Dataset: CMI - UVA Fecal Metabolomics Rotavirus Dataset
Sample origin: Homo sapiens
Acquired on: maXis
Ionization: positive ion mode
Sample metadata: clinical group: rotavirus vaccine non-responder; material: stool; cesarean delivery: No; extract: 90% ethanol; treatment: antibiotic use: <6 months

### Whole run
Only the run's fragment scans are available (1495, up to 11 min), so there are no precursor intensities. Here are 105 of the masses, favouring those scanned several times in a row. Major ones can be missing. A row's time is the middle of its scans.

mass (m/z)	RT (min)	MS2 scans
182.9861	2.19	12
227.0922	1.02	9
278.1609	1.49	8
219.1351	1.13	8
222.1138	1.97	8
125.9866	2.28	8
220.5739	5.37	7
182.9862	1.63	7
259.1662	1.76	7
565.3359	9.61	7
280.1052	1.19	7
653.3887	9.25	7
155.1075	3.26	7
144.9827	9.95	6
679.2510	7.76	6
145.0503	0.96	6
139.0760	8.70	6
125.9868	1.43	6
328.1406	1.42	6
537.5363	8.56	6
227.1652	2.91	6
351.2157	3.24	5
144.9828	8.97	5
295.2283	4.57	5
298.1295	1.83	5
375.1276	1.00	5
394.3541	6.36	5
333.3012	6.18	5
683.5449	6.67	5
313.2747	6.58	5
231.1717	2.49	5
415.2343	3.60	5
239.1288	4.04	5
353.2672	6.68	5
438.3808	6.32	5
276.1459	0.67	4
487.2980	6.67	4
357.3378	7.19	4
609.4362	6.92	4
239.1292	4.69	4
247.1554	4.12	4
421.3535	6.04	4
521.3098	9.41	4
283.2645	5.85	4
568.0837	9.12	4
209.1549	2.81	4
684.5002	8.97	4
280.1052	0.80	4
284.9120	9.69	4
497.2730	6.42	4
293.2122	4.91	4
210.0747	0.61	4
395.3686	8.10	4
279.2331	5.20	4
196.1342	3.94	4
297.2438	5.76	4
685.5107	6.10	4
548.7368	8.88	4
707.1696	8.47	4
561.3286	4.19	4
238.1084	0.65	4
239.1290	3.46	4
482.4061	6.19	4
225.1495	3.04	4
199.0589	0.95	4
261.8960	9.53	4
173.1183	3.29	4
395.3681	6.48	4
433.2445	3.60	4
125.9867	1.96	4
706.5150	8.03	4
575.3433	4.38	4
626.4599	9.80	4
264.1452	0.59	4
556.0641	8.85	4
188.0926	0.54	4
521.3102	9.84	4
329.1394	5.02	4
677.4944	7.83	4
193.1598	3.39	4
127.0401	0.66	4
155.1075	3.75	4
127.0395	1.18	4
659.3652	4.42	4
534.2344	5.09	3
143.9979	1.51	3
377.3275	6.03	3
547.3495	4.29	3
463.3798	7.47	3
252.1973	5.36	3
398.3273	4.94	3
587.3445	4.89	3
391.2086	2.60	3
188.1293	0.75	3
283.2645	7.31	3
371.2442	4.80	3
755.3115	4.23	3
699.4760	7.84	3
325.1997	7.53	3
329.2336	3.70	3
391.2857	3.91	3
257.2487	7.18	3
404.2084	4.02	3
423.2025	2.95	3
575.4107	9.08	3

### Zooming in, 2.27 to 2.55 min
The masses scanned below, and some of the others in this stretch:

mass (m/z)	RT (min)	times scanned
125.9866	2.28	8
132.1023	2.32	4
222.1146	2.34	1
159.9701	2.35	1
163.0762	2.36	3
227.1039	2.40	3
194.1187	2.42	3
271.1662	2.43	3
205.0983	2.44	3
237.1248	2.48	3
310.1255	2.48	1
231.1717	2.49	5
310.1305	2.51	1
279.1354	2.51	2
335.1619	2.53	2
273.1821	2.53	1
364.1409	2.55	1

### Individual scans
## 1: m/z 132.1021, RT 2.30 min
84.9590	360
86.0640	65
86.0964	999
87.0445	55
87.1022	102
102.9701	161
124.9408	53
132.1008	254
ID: Tentatively Leucine, CC(C)CC(N)C(=O)O or a related isomer (C6H13NO2, [M+H]+). (p = 0.58). Class: Carboxylic acids and derivatives.
Assigned peaks: 132.1008: C6H14NO2+ precursor | 87.0445: C4H7O2+ loss of C2H7N | 86.0964: C5H12N+ loss of CH2O2

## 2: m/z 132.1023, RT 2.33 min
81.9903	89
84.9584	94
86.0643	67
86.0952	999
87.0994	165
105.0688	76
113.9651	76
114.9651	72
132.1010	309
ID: The ion is C6H14NO2+. A better scan would help confirm this.

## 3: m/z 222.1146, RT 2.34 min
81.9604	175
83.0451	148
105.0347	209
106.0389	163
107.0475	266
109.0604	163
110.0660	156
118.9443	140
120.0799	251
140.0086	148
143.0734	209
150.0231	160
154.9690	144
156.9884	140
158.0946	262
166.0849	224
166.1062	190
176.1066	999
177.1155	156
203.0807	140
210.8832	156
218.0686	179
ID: Best ion formula, uncertain: C12H16NO3+. A better scan would help confirm this. Some main peaks are unassigned, so the spectrum may be mixed.

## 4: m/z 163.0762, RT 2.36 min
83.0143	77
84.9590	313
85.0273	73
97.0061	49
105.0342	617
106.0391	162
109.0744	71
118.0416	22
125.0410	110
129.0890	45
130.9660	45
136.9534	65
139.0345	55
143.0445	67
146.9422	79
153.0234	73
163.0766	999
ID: C10H11O2+; most likely C10H10O2 as [M+H]+. No structure assigned.

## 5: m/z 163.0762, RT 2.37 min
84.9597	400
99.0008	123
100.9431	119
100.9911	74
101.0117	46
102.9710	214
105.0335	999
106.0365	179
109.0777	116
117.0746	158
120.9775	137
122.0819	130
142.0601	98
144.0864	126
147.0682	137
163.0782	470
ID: The ion is C10H11O2+.

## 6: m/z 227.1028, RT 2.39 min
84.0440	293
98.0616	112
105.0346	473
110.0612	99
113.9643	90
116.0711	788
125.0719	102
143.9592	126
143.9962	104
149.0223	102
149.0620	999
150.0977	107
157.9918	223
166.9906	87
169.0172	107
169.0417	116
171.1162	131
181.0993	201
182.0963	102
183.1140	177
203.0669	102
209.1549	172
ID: Best ion formula, uncertain: C10H15N2O4+.

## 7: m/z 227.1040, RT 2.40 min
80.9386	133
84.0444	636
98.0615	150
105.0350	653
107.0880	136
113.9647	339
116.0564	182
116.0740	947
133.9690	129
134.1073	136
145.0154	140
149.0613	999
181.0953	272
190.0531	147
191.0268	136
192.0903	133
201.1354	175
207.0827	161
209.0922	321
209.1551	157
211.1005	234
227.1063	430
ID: Best ion formula, uncertain: C10H15N2O4+. Some main peaks are unassigned, so the spectrum may be mixed.

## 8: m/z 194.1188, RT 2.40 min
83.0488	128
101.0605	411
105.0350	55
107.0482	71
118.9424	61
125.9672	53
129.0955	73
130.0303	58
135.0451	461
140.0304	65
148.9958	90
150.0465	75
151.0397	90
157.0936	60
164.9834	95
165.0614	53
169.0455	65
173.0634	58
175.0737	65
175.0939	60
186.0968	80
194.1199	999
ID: Losses from the precursor: C3H9N to 135.0451. Fragments with one fitting formula: 101.0605 C5H9O2+. Ranked ion formulas (unconfirmed): C11H16NO2+, score 0.12.

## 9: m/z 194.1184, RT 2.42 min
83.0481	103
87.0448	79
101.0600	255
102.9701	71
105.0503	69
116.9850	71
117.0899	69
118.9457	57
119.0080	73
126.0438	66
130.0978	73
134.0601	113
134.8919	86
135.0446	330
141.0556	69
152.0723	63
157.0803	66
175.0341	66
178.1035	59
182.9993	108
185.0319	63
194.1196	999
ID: C11H16NO2+; most likely C11H15NO2 as [M+H]+. No structure assigned.

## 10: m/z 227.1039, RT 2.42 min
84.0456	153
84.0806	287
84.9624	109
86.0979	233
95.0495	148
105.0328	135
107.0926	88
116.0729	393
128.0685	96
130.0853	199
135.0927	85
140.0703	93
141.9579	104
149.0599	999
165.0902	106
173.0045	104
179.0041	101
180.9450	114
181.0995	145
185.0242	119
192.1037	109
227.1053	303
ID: Best ion formula, uncertain: C10H15N2O4+.

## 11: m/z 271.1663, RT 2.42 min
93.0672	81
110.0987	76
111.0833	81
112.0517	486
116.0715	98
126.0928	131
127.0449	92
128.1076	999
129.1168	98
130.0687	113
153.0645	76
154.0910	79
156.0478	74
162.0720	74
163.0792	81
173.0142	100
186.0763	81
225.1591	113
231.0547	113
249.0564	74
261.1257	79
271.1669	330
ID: C13H23N2O4+; most likely C13H22N2O4 as [M+H]+. No structure assigned. (p = 0.84).
Assigned peaks: 271.1669: C13H23N2O4+ precursor | 225.1591: C12H21N2O2+ loss of CH2O2 | 186.0763: C8H12NO4+ loss of C5H11N | 128.1076: C7H14NO+ | 116.0715: C5H10NO2+

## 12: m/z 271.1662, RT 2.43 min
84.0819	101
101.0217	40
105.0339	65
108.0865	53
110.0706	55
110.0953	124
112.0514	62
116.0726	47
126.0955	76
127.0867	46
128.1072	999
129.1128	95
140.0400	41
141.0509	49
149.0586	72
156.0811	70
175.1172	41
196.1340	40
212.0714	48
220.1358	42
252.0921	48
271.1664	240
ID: Best ion formula, uncertain: C13H23N2O4+. (p = 0.58).
Assigned peaks: 271.1664: C13H23N2O4+ precursor | 196.1340: C11H18NO2+ loss of C2H5NO2 | 156.0811: C11H10N+ | 128.1072: C7H14NO+ | 127.0867: C6H11N2O+ | 105.0339: C7H5O+ | 84.0819: C5H10N+

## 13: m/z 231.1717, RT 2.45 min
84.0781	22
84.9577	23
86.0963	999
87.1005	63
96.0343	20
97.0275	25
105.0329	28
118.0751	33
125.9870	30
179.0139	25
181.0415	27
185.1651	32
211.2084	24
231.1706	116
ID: Likely ValylIsoleucine, CCC(C)C(NC(=O)C(N)C(C)C)C(=O)O or a close isomer (C11H22N2O3, [M+H]+). (p = 0.72). Class: Carboxylic acids and derivatives. A better scan would help confirm this.
Assigned peaks: 231.1706: C11H23N2O3+ precursor | 86.0963: C5H12N+

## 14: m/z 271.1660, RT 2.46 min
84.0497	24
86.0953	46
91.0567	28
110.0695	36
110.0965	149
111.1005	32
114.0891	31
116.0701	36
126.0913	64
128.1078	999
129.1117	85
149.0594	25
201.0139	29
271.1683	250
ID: C13H23N2O4+; most likely C13H22N2O4 as [M+H]+. No structure assigned. A better scan would help confirm this. (p = 0.84).
Assigned peaks: 271.1683: C13H23N2O4+ precursor | 128.1078: C7H14NO+ | 126.0913: C7H12NO+ | 110.0965: C7H12N+

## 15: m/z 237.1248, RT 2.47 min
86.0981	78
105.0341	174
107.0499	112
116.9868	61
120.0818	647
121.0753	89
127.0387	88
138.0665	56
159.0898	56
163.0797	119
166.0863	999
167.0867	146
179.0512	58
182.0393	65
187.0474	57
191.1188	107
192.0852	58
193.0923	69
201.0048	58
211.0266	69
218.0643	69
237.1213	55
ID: Tentatively Ala-phe, CC(N)C(=O)NC(Cc1ccccc1)C(=O)O or a related isomer (C12H16N2O3, [M+H]+). (p = 0.58). Class: Carboxylic acids and derivatives.
Ranked candidates for C12H16N2O3 [M+H]+: Ala-phe, CC(N)C(=O)NC(Cc1ccccc1)C(=O)O: 0.41 | beta-Ala-Phe, NCCC(=O)NC(Cc1ccccc1)C(=O)O: 0.27 | something else: 0.32
Assigned peaks: 237.1213: C12H17N2O3+ precursor | 191.1188: C11H15N2O+ loss of CH2O2 | 166.0863: C9H12NO2+ loss of C3H5NO | 127.0387: C6H7O3+ | 120.0818: C8H10N+ | 107.0499: C7H7O+ | 105.0341: C7H5O+

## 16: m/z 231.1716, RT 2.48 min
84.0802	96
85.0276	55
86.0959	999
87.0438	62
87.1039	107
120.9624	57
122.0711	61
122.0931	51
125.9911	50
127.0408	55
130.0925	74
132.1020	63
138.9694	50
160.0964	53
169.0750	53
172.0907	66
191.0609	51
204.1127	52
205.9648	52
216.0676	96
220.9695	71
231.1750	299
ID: C11H23N2O3+; most likely C11H22N2O3 as [M+H]+. No structure assigned. (p = 0.83).
Assigned peaks: 160.0964: C7H14NO3+ loss of C4H9N | 132.1020: C6H14NO2+ loss of C5H9NO | 87.0438: C4H7O2+ | 86.0959: C5H12N+ | 84.0802: C5H10N+

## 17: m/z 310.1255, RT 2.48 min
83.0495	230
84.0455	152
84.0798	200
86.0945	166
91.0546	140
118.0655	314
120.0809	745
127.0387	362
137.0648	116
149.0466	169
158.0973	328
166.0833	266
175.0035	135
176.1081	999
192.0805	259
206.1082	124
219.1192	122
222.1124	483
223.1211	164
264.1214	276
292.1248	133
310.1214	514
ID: Fragments with one fitting formula: 158.0973 C11H12N+, 120.0809 C8H10N+, 118.0655 C8H8N+, 91.0546 C7H7+, 84.0455 C4H6NO+. Often a marker: 120.0809 (phenylalanine immonium), 84.0455 (glutamate or glutamine fragment); isomers are possible.

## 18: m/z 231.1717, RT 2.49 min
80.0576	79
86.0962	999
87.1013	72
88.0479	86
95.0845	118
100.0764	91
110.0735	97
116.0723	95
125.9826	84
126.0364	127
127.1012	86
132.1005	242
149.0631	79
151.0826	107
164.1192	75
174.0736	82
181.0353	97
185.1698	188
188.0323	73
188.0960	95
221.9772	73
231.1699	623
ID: C11H23N2O3+; most likely C11H22N2O3 as [M+H]+. No structure assigned. (p = 0.83). Class: Carboxylic acids and derivatives.
Ranked candidates for C11H22N2O3 [M+H]+: 2-(5-aminopentanoylamino)-4-methylpentanoic acid, CC(C)CC(NC(=O)CCCCN)C(=O)O: 0.25 | Valylleucine, CC(C)CC(NC(=O)C(N)C(C)C)C(=O)O: 0.05 | 2-(5-aminopentanoylamino)-3-methylpentanoic acid, CCC(C)C(NC(=O)CCCCN)C(=O)O (in silico): 0.04 | something else: 0.66
Assigned peaks: 231.1699: C11H23N2O3+ precursor | 100.0764: C5H10NO+ | 86.0962: C5H12N+

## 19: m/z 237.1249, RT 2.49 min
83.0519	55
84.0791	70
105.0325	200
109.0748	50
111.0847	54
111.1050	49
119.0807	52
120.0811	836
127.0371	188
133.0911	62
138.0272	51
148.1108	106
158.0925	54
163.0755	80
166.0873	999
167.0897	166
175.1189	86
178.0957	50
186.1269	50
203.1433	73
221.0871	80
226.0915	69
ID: C12H17N2O3+; most likely C12H16N2O3 as [M+H]+. No structure assigned. (p = 0.89). Class: Carboxylic acids and derivatives.
Ranked candidates for C12H16N2O3 [M+H]+: Ala-phe, CC(N)C(=O)NC(Cc1ccccc1)C(=O)O: 0.21 | beta-Ala-Phe, NCCC(=O)NC(Cc1ccccc1)C(=O)O: 0.10 | something else: 0.69
Assigned peaks: 166.0873: C9H12NO2+ loss of C3H5NO | 163.0755: C10H11O2+ loss of C2H6N2O | 120.0811: C8H10N+

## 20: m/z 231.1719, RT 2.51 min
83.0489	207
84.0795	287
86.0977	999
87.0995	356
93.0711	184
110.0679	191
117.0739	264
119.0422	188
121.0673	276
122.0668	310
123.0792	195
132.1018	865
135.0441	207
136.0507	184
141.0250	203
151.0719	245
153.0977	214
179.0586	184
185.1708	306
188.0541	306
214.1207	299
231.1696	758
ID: The ion is C11H23N2O3+. A better scan would help confirm this. Some main peaks are unassigned, so the spectrum may be mixed.

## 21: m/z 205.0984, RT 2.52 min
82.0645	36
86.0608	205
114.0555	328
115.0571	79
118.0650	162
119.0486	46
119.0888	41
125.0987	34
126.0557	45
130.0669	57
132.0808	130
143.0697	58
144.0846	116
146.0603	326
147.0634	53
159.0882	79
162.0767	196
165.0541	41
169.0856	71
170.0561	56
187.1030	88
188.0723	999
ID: [M+H]+ of C11H12N2O2; best candidate, uncertain: Tryptophan, NC(Cc1c[nH]c2ccccc12)C(=O)O. (p = 0.60). Class: Indoles and derivatives.
Ranked candidates for C11H12N2O2 [M+H]+: Tryptophan, NC(Cc1c[nH]c2ccccc12)C(=O)O: 0.60 | 2-(1H-indol-3-ylmethylamino)acetic acid, O=C(O)CNCc1c[nH]c2ccccc12: 0.18 | something else: 0.22
Assigned peaks: 188.0723: C11H10NO2+ loss of NH3 | 146.0603: C9H8NO+ loss of C2H5NO | 132.0808: C9H10N+ loss of C2H3NO2 | 126.0557: C6H8NO2+ loss of C5H5N | 119.0486: C8H7O+ loss of C3H6N2O | 118.0650: C8H8N+ loss of C3H5NO2 | 114.0555: C5H8NO2+ loss of C6H5N | 86.0608: C4H8NO+

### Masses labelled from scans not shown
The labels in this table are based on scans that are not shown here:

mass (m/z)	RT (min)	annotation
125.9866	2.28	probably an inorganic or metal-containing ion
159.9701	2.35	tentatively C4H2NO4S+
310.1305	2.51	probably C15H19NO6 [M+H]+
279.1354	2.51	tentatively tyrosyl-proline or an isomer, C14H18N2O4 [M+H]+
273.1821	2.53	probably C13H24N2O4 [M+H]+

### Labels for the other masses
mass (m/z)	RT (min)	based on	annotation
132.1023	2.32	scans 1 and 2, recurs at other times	tentatively Leucine or an isomer, C6H13NO2 [M+H]+ (perhaps background, or a peak's tail)
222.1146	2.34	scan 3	tentatively C12H16NO3+ (the spectrum may be mixed)
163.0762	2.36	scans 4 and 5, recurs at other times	probably C10H10O2 [M+H]+ (perhaps background, or a peak's tail)
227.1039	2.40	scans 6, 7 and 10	tentatively C10H15N2O4+
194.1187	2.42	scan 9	probably C11H15NO2 [M+H]+
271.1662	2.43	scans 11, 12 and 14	probably C13H22N2O4 [M+H]+
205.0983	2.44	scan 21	tentatively Tryptophan, C11H12N2O2 [M+H]+
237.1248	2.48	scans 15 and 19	tentatively Ala-phe or an isomer, C12H16N2O3 [M+H]+
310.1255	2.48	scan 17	unknown
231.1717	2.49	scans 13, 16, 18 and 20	likely ValylIsoleucine or an isomer, C11H22N2O3 [M+H]+
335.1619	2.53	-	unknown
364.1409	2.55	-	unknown